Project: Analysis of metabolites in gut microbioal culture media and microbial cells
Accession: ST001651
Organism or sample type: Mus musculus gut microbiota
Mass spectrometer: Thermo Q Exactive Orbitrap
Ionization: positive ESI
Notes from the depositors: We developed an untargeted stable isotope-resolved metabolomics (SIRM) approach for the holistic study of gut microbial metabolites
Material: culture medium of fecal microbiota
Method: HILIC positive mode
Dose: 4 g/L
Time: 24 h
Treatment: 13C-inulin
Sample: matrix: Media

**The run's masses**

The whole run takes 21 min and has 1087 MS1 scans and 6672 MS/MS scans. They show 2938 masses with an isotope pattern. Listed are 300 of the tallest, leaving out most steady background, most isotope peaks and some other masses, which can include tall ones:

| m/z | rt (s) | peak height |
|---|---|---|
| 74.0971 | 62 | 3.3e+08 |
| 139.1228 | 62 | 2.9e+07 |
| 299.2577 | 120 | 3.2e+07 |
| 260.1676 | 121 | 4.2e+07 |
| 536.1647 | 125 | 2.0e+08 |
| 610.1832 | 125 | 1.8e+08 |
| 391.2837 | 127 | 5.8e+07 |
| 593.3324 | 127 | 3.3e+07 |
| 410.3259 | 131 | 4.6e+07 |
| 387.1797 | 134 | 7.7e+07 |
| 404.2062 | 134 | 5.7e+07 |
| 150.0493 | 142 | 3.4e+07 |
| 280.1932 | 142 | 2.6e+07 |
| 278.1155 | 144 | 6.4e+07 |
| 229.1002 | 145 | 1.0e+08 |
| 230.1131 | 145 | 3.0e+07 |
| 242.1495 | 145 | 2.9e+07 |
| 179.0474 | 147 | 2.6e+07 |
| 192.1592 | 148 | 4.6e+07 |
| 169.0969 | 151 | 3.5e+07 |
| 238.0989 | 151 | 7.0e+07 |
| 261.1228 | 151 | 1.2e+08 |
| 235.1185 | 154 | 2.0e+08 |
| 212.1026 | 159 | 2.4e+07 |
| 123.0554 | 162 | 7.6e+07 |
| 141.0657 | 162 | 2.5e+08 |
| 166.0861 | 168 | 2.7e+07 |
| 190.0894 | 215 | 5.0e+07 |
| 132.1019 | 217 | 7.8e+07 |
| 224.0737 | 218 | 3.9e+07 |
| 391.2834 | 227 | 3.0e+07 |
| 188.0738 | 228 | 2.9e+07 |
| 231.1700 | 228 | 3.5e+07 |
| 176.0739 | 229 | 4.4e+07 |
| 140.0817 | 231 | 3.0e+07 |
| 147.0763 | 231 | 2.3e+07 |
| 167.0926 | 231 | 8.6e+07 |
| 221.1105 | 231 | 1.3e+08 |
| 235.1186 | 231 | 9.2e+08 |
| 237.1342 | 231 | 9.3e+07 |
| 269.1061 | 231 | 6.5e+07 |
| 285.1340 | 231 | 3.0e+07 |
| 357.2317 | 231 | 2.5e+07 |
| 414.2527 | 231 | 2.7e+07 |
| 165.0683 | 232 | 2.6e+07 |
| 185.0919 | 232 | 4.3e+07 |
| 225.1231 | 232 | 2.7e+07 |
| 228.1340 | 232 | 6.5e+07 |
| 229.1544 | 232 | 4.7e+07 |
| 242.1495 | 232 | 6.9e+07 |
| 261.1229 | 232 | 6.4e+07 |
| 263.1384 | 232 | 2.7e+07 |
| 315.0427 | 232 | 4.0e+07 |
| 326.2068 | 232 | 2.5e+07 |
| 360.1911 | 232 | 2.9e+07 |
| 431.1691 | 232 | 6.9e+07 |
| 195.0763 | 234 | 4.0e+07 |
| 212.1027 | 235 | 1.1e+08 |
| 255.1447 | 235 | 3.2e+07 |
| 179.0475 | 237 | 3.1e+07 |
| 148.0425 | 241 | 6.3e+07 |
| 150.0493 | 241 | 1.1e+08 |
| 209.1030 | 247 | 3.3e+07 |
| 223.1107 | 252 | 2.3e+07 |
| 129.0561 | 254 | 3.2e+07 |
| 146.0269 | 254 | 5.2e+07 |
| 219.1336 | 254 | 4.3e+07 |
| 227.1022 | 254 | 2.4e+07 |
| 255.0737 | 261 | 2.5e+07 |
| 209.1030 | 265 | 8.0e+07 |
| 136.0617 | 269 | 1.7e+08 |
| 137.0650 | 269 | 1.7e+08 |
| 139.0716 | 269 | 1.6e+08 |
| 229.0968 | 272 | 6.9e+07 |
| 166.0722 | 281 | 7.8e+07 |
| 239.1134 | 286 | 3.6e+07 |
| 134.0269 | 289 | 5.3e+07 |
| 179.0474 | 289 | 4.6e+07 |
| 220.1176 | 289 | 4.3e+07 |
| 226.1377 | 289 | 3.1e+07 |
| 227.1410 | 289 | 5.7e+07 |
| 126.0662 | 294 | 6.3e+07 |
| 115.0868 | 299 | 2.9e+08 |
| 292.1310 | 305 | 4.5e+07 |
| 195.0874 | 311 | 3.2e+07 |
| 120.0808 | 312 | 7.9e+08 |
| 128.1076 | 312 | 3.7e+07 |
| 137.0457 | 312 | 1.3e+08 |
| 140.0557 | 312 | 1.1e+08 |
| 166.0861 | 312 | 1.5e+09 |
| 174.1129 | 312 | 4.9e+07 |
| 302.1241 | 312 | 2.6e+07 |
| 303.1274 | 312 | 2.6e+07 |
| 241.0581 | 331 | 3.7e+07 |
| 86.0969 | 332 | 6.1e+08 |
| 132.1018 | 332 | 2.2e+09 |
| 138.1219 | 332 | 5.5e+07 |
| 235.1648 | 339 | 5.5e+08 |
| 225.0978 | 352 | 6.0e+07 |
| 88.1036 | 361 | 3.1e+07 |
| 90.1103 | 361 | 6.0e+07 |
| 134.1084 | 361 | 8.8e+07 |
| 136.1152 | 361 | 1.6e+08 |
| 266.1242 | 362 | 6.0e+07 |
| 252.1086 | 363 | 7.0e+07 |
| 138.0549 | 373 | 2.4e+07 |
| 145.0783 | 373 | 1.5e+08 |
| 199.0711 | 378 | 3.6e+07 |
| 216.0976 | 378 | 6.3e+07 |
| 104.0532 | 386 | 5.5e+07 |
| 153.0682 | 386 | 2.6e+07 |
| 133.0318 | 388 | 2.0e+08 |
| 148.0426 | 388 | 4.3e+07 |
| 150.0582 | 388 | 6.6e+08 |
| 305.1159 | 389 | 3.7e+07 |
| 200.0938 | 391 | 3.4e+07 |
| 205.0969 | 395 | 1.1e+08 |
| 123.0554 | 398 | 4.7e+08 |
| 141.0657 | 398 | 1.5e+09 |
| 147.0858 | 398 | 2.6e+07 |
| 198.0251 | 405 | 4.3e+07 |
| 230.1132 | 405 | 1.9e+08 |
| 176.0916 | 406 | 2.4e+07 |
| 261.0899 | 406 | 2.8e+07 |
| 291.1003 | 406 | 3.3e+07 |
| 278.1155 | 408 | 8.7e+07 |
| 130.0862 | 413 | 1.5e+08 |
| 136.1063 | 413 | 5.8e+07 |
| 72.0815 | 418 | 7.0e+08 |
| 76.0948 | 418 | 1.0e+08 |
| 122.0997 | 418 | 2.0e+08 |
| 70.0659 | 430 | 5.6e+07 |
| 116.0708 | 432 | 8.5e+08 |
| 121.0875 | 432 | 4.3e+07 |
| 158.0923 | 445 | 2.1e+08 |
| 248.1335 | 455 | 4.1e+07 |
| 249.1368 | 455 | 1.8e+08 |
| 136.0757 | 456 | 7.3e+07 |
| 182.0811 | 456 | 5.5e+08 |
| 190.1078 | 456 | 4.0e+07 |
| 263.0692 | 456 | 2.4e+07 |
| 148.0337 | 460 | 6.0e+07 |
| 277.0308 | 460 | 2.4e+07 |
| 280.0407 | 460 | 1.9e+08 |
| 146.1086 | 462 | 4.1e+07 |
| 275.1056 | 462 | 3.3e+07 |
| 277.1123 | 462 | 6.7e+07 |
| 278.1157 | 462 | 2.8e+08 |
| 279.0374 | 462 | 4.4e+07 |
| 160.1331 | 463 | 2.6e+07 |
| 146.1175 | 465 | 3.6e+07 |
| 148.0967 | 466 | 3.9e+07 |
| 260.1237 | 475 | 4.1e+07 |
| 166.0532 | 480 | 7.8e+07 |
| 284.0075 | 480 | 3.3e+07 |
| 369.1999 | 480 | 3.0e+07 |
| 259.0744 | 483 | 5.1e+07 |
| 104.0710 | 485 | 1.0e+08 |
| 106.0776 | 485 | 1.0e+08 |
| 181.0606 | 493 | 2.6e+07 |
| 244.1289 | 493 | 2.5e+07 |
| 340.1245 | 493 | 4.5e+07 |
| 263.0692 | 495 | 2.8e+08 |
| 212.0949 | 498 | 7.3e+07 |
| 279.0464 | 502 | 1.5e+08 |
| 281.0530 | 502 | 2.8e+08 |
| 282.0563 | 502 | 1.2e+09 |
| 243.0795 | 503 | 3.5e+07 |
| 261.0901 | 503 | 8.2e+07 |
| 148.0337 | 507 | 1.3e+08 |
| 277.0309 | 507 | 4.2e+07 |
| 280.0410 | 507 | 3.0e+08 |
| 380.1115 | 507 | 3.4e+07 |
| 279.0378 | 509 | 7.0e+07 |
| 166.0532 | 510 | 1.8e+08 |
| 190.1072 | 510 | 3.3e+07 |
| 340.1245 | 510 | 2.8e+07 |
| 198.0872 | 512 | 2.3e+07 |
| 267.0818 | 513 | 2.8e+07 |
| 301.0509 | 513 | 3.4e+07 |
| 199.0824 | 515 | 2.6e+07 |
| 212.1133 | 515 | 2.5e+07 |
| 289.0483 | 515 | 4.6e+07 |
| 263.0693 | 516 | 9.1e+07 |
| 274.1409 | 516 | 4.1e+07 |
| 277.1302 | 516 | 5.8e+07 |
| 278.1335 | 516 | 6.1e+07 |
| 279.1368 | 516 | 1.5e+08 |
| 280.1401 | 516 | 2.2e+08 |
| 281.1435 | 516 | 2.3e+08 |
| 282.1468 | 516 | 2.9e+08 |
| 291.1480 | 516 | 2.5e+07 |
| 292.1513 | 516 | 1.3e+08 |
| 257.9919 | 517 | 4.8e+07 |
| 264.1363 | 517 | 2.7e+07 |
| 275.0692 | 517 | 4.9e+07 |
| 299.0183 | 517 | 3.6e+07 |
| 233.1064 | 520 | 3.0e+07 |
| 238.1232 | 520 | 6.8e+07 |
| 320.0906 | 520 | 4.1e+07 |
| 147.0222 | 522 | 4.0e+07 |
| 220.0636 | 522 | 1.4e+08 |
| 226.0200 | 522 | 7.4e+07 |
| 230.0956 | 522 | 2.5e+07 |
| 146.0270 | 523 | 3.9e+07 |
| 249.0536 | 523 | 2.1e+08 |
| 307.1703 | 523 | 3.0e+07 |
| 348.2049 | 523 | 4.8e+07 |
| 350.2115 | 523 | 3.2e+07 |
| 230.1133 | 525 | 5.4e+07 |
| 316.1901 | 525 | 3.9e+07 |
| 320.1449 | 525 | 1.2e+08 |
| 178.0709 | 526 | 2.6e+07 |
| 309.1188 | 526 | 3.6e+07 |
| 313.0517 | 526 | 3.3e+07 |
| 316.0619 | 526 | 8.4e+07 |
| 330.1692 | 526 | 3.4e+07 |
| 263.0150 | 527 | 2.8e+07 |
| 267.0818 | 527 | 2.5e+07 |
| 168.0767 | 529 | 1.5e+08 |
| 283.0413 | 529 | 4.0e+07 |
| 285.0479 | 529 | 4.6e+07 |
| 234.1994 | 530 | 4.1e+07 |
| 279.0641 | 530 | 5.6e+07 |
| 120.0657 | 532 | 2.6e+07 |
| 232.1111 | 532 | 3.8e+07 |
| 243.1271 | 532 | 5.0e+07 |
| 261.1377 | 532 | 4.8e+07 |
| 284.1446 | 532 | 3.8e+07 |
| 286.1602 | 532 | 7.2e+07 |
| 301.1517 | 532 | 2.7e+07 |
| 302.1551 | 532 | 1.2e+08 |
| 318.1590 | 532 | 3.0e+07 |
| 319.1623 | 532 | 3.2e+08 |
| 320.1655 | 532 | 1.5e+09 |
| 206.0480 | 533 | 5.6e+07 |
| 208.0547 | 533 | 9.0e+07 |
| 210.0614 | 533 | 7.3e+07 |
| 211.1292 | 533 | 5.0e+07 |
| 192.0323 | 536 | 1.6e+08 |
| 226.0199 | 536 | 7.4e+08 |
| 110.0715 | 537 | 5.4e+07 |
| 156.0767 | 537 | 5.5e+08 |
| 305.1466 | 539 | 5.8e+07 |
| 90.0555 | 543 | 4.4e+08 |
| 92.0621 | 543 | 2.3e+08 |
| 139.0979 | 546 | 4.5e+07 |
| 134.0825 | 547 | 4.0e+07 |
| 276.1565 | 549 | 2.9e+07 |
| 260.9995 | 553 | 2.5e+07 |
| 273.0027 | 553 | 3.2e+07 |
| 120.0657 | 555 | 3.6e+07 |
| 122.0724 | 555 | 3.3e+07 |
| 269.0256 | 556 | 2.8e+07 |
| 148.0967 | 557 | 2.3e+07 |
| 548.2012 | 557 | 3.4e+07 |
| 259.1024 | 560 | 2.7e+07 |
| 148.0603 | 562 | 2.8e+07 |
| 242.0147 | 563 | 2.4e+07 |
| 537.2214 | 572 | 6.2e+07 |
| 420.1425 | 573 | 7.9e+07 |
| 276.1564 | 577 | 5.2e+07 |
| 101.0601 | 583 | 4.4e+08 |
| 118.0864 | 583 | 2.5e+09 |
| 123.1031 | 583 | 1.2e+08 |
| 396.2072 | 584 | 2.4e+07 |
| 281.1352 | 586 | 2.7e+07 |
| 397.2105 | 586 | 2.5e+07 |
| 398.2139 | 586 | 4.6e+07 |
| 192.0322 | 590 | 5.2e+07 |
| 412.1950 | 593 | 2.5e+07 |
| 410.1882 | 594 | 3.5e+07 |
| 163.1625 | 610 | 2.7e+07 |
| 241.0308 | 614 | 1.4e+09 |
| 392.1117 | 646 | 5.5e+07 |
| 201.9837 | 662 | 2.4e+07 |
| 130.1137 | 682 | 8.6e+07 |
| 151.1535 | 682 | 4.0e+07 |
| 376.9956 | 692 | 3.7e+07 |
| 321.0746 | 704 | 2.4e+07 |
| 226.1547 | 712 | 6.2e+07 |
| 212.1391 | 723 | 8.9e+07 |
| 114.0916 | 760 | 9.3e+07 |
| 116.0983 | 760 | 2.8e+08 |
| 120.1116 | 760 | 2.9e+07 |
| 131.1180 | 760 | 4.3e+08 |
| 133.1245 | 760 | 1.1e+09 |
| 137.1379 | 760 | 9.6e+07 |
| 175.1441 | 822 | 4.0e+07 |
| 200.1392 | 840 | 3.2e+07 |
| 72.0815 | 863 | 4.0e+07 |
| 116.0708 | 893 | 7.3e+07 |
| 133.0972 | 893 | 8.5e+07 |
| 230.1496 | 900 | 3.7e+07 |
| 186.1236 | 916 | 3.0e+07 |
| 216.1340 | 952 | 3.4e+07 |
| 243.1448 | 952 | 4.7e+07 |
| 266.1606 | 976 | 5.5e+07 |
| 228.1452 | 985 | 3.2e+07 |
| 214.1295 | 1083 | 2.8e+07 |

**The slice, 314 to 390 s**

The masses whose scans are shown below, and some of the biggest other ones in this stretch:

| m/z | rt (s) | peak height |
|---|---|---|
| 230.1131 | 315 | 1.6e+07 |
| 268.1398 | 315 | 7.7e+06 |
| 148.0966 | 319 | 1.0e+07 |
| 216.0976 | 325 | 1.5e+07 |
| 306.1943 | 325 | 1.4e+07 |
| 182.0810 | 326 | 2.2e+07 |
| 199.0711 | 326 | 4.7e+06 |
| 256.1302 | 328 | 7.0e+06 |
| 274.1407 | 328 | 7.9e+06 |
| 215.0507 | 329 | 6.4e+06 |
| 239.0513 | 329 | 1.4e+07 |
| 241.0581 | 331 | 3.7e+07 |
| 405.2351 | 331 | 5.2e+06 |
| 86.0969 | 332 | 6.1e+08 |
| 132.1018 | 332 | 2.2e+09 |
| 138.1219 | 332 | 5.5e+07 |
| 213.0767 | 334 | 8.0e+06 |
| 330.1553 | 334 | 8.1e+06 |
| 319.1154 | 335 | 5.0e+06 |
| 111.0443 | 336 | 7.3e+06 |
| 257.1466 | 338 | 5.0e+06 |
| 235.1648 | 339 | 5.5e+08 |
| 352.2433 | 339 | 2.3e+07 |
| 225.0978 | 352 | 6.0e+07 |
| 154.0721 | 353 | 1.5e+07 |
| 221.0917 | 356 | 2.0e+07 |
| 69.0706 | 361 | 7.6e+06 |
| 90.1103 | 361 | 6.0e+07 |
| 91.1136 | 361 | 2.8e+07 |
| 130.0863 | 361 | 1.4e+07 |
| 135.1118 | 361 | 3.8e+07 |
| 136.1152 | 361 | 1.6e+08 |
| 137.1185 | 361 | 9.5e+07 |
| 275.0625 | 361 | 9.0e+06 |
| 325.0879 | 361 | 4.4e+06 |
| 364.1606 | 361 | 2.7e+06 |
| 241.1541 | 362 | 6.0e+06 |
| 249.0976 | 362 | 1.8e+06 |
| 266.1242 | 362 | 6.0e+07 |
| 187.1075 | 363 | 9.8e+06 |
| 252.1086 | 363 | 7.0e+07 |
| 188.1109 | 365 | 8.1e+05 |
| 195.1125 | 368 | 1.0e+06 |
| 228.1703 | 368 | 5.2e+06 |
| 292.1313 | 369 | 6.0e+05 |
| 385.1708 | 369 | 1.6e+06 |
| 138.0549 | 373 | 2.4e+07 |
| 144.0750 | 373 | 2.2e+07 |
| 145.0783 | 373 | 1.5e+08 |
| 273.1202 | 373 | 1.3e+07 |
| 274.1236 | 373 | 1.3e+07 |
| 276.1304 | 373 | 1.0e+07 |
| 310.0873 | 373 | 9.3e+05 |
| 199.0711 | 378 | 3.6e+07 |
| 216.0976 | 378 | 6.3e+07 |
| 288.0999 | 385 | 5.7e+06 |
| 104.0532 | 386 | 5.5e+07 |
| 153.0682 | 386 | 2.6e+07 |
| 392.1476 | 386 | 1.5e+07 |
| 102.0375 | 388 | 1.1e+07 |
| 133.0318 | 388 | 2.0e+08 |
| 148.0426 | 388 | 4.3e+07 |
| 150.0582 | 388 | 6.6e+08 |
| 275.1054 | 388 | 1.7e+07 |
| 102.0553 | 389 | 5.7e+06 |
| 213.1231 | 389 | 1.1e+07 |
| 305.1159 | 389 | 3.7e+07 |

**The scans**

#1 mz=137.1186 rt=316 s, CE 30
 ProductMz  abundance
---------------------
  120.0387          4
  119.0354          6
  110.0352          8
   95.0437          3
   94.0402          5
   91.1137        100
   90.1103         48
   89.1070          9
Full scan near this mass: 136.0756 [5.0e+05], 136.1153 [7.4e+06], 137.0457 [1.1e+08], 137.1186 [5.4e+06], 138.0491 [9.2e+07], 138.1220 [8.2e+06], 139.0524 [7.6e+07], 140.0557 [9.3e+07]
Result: Mass differences fit CH2O2 to 91.1137. The spectrum may be mixed.

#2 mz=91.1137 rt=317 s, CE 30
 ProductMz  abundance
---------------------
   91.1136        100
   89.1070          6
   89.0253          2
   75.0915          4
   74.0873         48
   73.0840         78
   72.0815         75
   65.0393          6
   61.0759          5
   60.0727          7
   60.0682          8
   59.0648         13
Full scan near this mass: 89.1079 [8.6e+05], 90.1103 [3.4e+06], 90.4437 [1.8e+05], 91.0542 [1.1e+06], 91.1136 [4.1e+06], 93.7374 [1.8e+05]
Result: Ion formula probably C4H13N2+. What was isolated is the M+2 isotope of that ion.

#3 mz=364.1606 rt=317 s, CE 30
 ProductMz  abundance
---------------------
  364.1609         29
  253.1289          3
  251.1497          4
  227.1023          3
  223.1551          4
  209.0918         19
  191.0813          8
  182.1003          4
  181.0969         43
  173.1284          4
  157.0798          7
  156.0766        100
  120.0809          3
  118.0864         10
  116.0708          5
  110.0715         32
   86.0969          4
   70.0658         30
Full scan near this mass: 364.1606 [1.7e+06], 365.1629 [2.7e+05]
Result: Ion C16H22N5O5+, likely [M+H]+ of C16H21N5O5; structure open. A better scan would help confirm this.
Fragment ions: 364.1609 C16H22N5O5+ (precursor) | 223.1551 C11H19N4O+ | 209.0918 C10H13N2O3+ | 191.0813 C10H11N2O2+ | 181.0969 C9H13N2O2+ | 156.0766 C6H10N3O2+ | 118.0864 C5H12NO2+ | 116.0708 C5H10NO2+ | 110.0715 C5H8N3+ | 70.0658 C4H8N+
Chance of each structure: 0.15 O=C1CCC(C(=O)N2CCCC2C(=O)NC(Cc2cnc[nH]2)C(=O)O)N1 as [M+H]+ (in silico) | 0.07 NC(CCC(=O)O)C(=O)N1CCCC1C(=O)NC(Cc1cnc[nH]1)C(=O)O as [M+H-H2O]+ | 0.03 O=C1CCC(C(=O)NC(CC2C=NC=N2)C(=O)N2CCCC2C(=O)O)N1 as [M+H]+ | 0.75 not listed

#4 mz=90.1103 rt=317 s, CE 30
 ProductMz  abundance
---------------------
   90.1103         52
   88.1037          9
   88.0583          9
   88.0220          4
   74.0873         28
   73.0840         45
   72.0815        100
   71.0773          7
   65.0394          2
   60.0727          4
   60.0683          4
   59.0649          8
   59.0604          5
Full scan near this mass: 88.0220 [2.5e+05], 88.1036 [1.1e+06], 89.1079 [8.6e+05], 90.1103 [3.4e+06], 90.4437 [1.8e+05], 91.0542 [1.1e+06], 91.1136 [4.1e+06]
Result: Ion formula probably C4H13N2+. What was isolated is the M+1 isotope of that ion.

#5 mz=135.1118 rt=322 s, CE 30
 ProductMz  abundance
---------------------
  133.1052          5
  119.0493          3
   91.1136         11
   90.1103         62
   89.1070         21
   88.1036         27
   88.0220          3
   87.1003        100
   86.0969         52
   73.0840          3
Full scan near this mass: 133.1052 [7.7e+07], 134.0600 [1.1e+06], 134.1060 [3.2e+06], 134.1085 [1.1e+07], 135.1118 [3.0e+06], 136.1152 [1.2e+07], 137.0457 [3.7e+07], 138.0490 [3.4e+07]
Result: Mass differences fit CH2O2 to 89.1070. By mass alone: 89.1070 C4H13N2+, 86.0969 C5H12N+.

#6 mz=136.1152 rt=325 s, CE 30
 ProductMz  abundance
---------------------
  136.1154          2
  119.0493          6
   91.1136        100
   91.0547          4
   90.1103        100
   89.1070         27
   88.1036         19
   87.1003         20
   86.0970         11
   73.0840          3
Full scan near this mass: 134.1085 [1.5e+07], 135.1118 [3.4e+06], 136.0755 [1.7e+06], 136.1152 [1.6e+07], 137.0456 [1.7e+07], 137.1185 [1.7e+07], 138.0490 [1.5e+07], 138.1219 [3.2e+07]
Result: Mass differences fit CH2O2 to 90.1103.

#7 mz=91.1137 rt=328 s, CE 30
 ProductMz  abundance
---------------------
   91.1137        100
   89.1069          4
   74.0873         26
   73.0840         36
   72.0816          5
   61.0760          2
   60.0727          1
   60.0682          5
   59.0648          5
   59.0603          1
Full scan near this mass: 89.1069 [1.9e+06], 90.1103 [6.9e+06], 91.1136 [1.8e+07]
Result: Mass differences fit NH3 to 74.0873.

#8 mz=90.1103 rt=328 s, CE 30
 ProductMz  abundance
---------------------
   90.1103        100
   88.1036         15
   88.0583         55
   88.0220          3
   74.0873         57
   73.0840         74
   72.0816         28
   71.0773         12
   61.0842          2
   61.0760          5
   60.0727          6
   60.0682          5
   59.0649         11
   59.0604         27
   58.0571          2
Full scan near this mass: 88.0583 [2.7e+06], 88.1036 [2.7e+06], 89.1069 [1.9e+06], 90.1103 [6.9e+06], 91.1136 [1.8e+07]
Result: Ion formula probably C4H13N2+. What was isolated is the M+1 isotope of that ion.

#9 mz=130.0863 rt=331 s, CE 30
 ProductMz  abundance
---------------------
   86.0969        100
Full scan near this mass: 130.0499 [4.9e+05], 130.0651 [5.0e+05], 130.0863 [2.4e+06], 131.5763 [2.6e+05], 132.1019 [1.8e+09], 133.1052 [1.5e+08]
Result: Ion formula C6H12NO2+; adduct and structure open. A better scan would help confirm this.
Fragment ions: 86.0969 C5H12N+ loss of CO2

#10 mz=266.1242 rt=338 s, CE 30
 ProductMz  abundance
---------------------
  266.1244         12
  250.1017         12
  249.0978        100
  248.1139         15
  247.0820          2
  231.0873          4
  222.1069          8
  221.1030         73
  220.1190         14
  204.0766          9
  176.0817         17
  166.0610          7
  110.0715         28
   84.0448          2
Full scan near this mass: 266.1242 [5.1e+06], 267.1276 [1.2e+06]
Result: Ion C11H16N5O3+, likely [M+H]+ of C11H15N5O3; structure open. Likely class: Carboxylic acids and derivatives.
Fragment ions: 266.1244 C11H16N5O3+ (precursor) | 249.0978 C11H13N4O3+ loss of NH3 | 248.1139 C11H14N5O2+ loss of H2O | 231.0873 C11H11N4O2+ loss of H2O + NH3 | 221.1030 C10H13N4O2+ loss of CH3NO | 220.1190 C10H14N5O+ loss of CH2O2 | 204.0766 C10H10N3O2+ loss of CH6N2O | 176.0817 C9H10N3O+ loss of C2H6N2O2 | 166.0610 C7H8N3O2+ | 110.0715 C5H8N3+
Chance of each structure: 0.19 NC(=O)CCC1NC(=O)C(Cc2cnc[nH]2)NC1=O as [M+H]+ (in silico) | 0.04 glutaminylhistidine, NC(=O)CCC(N)C(=O)NC(Cc1cnc[nH]1)C(=O)O as [M+H-H2O]+ | 0.77 not listed

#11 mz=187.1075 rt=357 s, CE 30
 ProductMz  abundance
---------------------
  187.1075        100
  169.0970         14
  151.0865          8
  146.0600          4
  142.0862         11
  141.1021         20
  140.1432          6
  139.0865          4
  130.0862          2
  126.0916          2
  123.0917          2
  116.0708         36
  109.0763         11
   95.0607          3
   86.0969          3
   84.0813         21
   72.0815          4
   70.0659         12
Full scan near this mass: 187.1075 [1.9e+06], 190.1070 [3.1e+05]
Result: Ion formula C8H15N2O3+; adduct and structure open.
Fragment ions: 187.1075 C8H15N2O3+ (precursor) | 169.0970 C8H13N2O2+ loss of H2O | 151.0865 C8H11N2O+ loss of 2 H2O | 142.0862 C7H12NO2+ loss of CH3NO | 141.1021 C7H13N2O+ loss of CH2O2 | 139.0865 C7H11N2O+ loss of CH4O2 | 130.0862 C6H12NO2+ loss of C2H3NO | 126.0916 C7H12NO+ loss of CH3NO2 | 123.0917 C7H11N2+ loss of CH2O2 + H2O | 116.0708 C5H10NO2+ loss of C3H5NO | 109.0763 C6H9N2+ loss of C2H6O3 | 95.0607 C5H7N2+ loss of C3H8O3 | 86.0969 C5H12N+ | 84.0813 C5H10N+ | 72.0815 C4H10N+ | 70.0659 C4H8N+

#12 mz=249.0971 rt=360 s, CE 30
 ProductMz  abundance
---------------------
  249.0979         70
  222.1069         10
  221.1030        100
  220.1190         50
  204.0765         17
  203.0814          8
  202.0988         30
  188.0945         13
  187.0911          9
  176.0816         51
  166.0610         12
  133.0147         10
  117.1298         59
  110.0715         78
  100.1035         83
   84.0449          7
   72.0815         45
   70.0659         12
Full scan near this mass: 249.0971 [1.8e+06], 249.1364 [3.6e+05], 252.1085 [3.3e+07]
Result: This mass peaks at the same time as that of scan 10, and the two masses fit one molecule, C11H15N5O3, as [M+H]+ there and [M+H-NH3]+ here. Going by this scan only: Mass differences fit CO to 221.1030, CH3NO to 204.0765. By mass alone: 110.0715 C5H8N3+, 84.0449 C4H6NO+, 72.0815 C4H10N+, 70.0659 C4H8N+.

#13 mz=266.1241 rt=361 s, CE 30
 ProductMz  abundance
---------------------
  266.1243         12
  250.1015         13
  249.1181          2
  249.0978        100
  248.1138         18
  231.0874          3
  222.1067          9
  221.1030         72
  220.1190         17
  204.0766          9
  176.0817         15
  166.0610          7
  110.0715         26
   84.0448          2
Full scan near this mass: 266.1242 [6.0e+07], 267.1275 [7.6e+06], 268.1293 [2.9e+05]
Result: Ion C11H16N5O3+, likely [M+H]+ of C11H15N5O3; structure open.
Fragment ions: 266.1243 C11H16N5O3+ (precursor) | 249.0978 C11H13N4O3+ loss of NH3 | 248.1138 C11H14N5O2+ loss of H2O | 221.1030 C10H13N4O2+ loss of CH3NO | 220.1190 C10H14N5O+ loss of CH2O2 | 204.0766 C10H10N3O2+ loss of CH6N2O | 176.0817 C9H10N3O+ loss of C2H6N2O2 | 166.0610 C7H8N3O2+ | 110.0715 C5H8N3+
Chance of each structure: 0.19 NC(=O)CCC1NC(=O)C(Cc2cnc[nH]2)NC1=O as [M+H]+ (in silico) | 0.04 glutaminylhistidine, NC(=O)CCC(N)C(=O)NC(Cc1cnc[nH]1)C(=O)O as [M+H-H2O]+ | 0.77 not listed

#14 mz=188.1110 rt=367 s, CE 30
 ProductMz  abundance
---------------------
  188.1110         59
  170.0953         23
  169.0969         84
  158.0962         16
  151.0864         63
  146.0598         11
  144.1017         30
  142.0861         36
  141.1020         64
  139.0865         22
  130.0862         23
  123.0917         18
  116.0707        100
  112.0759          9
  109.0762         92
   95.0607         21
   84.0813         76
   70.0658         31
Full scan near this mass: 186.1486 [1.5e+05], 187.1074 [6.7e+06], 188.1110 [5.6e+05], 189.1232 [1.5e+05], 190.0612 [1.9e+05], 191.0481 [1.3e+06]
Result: Ion formula C8H15N2O3+; adduct and structure open. What was isolated is the M+1 isotope of that ion.

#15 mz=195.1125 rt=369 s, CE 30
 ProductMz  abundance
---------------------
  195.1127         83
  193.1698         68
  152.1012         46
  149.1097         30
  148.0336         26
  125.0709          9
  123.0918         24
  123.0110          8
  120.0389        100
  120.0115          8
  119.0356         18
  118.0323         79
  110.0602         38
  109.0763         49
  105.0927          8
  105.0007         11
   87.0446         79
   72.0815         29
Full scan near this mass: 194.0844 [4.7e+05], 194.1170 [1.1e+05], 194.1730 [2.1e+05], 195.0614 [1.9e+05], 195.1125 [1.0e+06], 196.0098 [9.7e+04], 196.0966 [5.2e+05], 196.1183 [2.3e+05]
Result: Ion formula probably C10H15N2O2+.

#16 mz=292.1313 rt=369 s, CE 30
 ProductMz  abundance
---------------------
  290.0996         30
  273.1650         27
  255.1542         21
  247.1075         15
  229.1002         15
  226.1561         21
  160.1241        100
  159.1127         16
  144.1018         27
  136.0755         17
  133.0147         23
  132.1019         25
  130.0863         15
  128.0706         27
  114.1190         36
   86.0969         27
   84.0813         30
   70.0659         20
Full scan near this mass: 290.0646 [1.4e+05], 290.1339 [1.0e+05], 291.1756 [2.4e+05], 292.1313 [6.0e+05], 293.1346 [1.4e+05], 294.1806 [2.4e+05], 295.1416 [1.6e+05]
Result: Ion formula probably C11H22N3O4S+. Another ion of the same compound would help confirm this.
Fragment ions: 229.1002 C10H17N2O2S+ loss of CH5NO2 | 226.1561 C11H20N3O2+ loss of H2O2S | 159.1127 C7H15N2O2+ | 144.1018 C7H14NO2+ | 136.0755 C8H10NO+ | 132.1019 C6H14NO2+ | 130.0863 C6H12NO2+ | 128.0706 C6H10NO2+ | 86.0969 C5H12N+ | 84.0813 C5H10N+ | 70.0659 C4H8N+

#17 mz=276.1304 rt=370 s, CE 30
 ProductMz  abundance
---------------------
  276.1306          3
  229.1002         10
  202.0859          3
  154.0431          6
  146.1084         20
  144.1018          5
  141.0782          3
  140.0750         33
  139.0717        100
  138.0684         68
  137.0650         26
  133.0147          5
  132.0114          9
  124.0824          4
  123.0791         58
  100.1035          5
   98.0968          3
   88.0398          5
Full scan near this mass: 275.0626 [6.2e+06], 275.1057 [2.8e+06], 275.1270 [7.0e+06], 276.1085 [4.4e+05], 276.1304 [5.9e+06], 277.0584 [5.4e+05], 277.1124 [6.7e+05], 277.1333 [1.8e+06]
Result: Unknown.

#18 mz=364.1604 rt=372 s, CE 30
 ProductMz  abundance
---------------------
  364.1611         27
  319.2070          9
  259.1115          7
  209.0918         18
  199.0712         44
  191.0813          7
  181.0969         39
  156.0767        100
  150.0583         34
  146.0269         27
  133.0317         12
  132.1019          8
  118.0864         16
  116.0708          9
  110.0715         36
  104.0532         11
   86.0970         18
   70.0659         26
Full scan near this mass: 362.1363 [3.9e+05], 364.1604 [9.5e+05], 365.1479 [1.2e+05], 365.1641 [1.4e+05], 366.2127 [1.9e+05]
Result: By mass alone: 156.0767 C6H10N3O2+, 118.0864 C5H12NO2+, 116.0708 C5H10NO2+, 86.0970 C5H12N+, 70.0659 C4H8N+.

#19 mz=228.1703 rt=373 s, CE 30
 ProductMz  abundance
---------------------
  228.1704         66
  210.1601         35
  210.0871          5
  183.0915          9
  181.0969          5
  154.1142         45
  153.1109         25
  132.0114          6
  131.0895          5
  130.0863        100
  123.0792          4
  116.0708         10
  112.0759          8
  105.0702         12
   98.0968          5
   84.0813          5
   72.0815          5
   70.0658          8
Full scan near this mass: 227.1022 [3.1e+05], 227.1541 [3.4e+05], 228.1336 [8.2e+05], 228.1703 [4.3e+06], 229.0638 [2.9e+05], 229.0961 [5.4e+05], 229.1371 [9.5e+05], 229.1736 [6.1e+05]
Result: Ion formula probably C11H22N3O2+. This spectrum alone may not be enough to confirm it.
Fragment ions: 228.1704 C11H22N3O2+ (precursor) | 210.1601 C11H20N3O+ loss of H2O | 130.0863 C6H12NO2+ loss of C5H10N2 | 116.0708 C5H10NO2+ | 112.0759 C6H10NO+ | 105.0702 C8H9+ | 98.0968 C6H12N+ | 84.0813 C5H10N+ | 72.0815 C4H10N+ | 70.0658 C4H8N+

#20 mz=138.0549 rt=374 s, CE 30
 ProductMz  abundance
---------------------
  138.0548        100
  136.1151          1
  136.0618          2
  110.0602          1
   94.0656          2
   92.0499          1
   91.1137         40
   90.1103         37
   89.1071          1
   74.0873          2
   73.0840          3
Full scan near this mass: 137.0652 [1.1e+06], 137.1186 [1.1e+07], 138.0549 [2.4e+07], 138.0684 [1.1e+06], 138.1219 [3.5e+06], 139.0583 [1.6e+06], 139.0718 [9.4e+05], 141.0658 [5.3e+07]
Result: Ion formula probably C7H8NO2+.

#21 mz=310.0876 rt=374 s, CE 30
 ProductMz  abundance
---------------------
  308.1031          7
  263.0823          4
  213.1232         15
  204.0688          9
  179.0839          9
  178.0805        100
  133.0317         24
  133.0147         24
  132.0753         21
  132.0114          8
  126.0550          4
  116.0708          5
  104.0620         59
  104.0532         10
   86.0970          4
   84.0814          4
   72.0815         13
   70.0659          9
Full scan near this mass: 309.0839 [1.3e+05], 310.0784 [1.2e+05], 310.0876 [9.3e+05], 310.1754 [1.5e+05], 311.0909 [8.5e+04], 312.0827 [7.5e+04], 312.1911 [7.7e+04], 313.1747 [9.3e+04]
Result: By mass alone: 116.0708 C5H10NO2+, 72.0815 C4H10N+, 70.0659 C4H8N+.

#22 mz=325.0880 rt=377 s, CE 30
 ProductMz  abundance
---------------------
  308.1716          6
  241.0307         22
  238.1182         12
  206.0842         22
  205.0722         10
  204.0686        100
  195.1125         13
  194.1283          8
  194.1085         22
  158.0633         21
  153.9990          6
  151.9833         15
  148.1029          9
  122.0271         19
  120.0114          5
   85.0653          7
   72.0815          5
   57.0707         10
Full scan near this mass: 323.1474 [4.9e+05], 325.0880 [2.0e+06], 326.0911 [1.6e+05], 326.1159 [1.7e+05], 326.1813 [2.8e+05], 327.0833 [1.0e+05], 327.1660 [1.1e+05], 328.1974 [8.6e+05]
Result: Ion C11H21N2O5S2+, likely [M+H]+ of C11H20N2O5S2; structure open.
Fragment ions: 241.0307 C6H13N2O4S2+ loss of C5H8O | 206.0842 C8H16NO3S+ | 204.0686 C8H14NO3S+ | 195.1125 C10H15N2O2+ | 158.0633 C7H12NOS+ | 153.9990 C3H8NO2S2+ | 151.9833 C3H6NO2S2+ | 122.0271 C3H8NO2S+ | 120.0114 C3H6NO2S+ | 85.0653 C5H9O+ | 72.0815 C4H10N+ | 57.0707 C4H9+
Chance of each structure for C11H20N2O5S2 [M+H]+: 0.22 CCCCC(=O)NC(CSSCC(N)C(=O)O)C(=O)O (in silico) | 0.78 not listed

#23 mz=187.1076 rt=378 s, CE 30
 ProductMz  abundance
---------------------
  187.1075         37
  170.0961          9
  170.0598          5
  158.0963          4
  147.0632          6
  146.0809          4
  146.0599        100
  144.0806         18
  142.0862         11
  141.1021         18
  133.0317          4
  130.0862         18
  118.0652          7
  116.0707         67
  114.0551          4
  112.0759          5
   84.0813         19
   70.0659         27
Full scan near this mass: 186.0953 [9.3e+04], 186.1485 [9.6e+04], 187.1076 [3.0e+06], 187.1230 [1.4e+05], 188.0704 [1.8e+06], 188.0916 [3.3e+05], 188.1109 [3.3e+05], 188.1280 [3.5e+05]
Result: Ion C8H15N2O3+, likely [M+H]+ of C8H14N2O3; structure open. Likely class: Carboxylic acids and derivatives.
Fragment ions: 187.1075 C8H15N2O3+ (precursor) | 146.0809 C6H12NO3+ loss of C2H3N | 142.0862 C7H12NO2+ loss of CH3NO | 141.1021 C7H13N2O+ loss of CH2O2 | 130.0862 C6H12NO2+ loss of C2H3NO | 116.0707 C5H10NO2+ loss of C3H5NO | 114.0551 C5H8NO2+ loss of C3H7NO | 112.0759 C6H10NO+ loss of C2H5NO2 | 84.0813 C5H10N+ | 70.0659 C4H8N+
Chance of each structure for C8H14N2O3 [M+H]+: 0.17 Alanyl-proline, CC(N)C(=O)N1CCCC1C(=O)O | 0.83 not listed

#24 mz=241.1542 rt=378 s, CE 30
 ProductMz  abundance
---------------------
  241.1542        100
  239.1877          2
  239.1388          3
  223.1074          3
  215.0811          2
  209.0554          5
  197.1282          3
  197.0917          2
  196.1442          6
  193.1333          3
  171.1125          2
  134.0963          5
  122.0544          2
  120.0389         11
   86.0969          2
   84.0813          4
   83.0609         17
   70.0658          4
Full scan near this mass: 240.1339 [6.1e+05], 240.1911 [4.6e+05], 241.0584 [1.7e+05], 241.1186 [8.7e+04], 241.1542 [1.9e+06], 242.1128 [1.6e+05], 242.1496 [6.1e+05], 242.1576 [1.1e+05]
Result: Ion formula probably C12H21N2O3+. This spectrum alone may not be enough to confirm it.
Fragment ions: 241.1542 C12H21N2O3+ (precursor) | 197.1282 C10H17N2O2+ loss of C2H4O | 197.0917 C9H13N2O3+ loss of C3H8 | 193.1333 C11H17N2O+ loss of CH4O2 | 171.1125 C8H15N2O2+ loss of C4H6O | 134.0963 C9H12N+ | 86.0969 C5H12N+ | 84.0813 C5H10N+ | 83.0609 C4H7N2+ | 70.0658 C4H8N+

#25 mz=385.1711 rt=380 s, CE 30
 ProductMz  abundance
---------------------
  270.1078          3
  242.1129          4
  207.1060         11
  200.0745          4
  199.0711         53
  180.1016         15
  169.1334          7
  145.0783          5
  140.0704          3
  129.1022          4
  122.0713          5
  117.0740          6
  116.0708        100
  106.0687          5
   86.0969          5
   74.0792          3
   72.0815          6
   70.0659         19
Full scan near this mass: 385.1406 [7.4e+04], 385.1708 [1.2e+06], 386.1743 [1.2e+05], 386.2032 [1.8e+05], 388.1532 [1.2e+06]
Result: Ion formula probably C16H25N4O7+.
Fragment ions: 242.1129 C10H16N3O4+ | 199.0711 C8H11N2O4+ | 180.1016 C10H14NO2+ | 169.1334 C9H17N2O+ | 122.0713 C6H8N3+ | 116.0708 C5H10NO2+ | 86.0969 C5H12N+ | 72.0815 C4H10N+ | 70.0659 C4H8N+

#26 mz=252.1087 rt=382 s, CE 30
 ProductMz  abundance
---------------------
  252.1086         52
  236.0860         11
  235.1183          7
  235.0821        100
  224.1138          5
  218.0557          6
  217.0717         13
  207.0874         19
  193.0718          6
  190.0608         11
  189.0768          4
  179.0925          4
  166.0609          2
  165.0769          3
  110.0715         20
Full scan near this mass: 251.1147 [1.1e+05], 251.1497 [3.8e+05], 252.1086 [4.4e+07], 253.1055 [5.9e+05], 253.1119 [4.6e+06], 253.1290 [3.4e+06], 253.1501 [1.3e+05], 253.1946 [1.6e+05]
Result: Ion C10H14N5O3+, likely [M+H]+ of C10H13N5O3; structure open. Likely class: Carboxylic acids and derivatives.
Fragment ions: 252.1086 C10H14N5O3+ (precursor) | 235.0821 C10H11N4O3+ loss of NH3 | 224.1138 C9H14N5O2+ loss of CO | 217.0717 C10H9N4O2+ loss of H2O + NH3 | 207.0874 C9H11N4O2+ loss of CH3NO | 193.0718 C8H9N4O2+ loss of C2H5NO | 190.0608 C9H8N3O2+ loss of CH6N2O | 189.0768 C9H9N4O+ loss of CH5NO2 | 179.0925 C8H11N4O+ loss of C2H3NO2 | 110.0715 C5H8N3+
Chance of each structure: 0.20 NC(=O)CC1NC(=O)C(Cc2cnc[nH]2)NC1=O as [M+H]+ (in silico) | 0.04 Asparaginyl-Histidine, NC(=O)CC(N)C(=O)NC(Cc1c[nH]cn1)C(=O)O as [M+H-H2O]+ | 0.76 not listed

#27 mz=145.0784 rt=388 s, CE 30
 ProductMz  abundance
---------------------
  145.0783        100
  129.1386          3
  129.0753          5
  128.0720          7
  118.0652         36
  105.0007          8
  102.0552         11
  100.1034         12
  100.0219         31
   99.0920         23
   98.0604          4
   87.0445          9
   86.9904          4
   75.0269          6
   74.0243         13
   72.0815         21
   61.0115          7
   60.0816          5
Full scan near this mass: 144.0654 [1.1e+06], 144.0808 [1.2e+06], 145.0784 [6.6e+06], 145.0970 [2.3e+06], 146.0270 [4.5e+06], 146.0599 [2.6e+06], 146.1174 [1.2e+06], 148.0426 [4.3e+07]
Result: Mass differences fit C2H7N to 100.0219. By mass alone: 99.0920 C5H11N2+, 72.0815 C4H10N+, 60.0816 C3H10N+.

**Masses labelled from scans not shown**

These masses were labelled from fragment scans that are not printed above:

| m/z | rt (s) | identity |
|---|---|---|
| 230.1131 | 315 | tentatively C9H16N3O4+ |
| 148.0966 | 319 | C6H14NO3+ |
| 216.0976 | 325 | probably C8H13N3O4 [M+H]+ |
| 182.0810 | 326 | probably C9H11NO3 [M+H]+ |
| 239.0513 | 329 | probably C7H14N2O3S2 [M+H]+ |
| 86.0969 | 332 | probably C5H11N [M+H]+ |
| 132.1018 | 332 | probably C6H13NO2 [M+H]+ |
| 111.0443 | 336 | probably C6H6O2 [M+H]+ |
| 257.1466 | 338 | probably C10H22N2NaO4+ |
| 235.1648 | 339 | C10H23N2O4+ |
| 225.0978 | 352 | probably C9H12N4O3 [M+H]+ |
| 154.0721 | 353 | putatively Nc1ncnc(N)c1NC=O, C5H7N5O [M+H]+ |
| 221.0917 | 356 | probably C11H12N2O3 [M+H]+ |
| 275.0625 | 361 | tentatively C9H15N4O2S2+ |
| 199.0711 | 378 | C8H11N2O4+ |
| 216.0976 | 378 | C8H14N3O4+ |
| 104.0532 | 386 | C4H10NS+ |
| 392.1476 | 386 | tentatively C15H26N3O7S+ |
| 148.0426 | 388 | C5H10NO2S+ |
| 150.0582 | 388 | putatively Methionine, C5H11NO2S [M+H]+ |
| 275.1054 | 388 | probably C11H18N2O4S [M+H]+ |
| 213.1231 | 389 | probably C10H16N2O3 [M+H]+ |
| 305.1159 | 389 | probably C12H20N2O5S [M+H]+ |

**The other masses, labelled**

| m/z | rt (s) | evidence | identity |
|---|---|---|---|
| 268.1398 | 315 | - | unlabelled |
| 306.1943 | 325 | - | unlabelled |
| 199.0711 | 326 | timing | probably [M+H-NH3]+ of the molecule that gives 216.0976 (C8H13N3O4) |
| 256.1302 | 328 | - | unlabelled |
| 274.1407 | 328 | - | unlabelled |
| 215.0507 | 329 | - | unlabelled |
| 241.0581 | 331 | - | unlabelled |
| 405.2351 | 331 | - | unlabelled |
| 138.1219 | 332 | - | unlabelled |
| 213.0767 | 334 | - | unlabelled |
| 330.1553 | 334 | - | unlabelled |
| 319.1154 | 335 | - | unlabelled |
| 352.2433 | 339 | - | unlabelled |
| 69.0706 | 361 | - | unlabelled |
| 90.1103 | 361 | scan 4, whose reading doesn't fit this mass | unlabelled |
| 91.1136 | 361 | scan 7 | unlabelled |
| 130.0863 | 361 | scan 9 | probably C6H12NO2+ |
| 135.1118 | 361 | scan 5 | unlabelled |
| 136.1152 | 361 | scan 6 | unlabelled |
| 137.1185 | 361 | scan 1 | unlabelled |
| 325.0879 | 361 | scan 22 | probably C11H20N2O5S2 [M+H]+ |
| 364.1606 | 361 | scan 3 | probably C16H21N5O5 [M+H]+ |
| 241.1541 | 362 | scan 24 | tentatively C12H21N2O3+ |
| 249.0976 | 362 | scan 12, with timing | probably [M+H-NH3]+ of the molecule that gives 266.1242 (C11H15N5O3) |
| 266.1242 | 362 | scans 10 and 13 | probably C11H15N5O3 [M+H]+ |
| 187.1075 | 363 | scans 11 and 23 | probably C8H14N2O3 [M+H]+ |
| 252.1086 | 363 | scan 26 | probably C10H13N5O3 [M+H]+ |
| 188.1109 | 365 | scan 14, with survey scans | probably an isotope peak of 187.1075 |
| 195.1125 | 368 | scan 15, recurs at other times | tentatively C10H15N2O2+ (perhaps background, or a peak's tail) |
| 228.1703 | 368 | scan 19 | tentatively C11H22N3O2+ |
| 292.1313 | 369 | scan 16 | tentatively C11H22N3O4S+ |
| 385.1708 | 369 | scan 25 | tentatively C16H25N4O7+ |
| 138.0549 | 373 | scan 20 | tentatively C7H8NO2+ |
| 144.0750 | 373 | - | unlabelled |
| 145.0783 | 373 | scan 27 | unlabelled |
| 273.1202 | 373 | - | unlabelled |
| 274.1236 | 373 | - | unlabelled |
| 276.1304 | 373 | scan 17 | unlabelled |
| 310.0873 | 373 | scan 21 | unlabelled |
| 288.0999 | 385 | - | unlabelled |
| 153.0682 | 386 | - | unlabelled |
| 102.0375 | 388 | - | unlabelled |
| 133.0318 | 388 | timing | probably [M+H-NH3]+ of the molecule that gives 150.0582 (putatively Methionine) |
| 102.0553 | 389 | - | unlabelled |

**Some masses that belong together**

- At 325 s, 2 masses probably come from one molecule, C8H13N3O4: 216.0976 [M+H]+ and 199.0711 [M+H-NH3]+.
- At 362 s, 2 masses probably come from one molecule, C11H15N5O3: 266.1242 [M+H]+ and 249.0976 [M+H-NH3]+.
- At 388 s, 2 masses probably come from one molecule, putatively Methionine (C5H11NO2S): 150.0582 [M+H]+ and 133.0318 [M+H-NH3]+.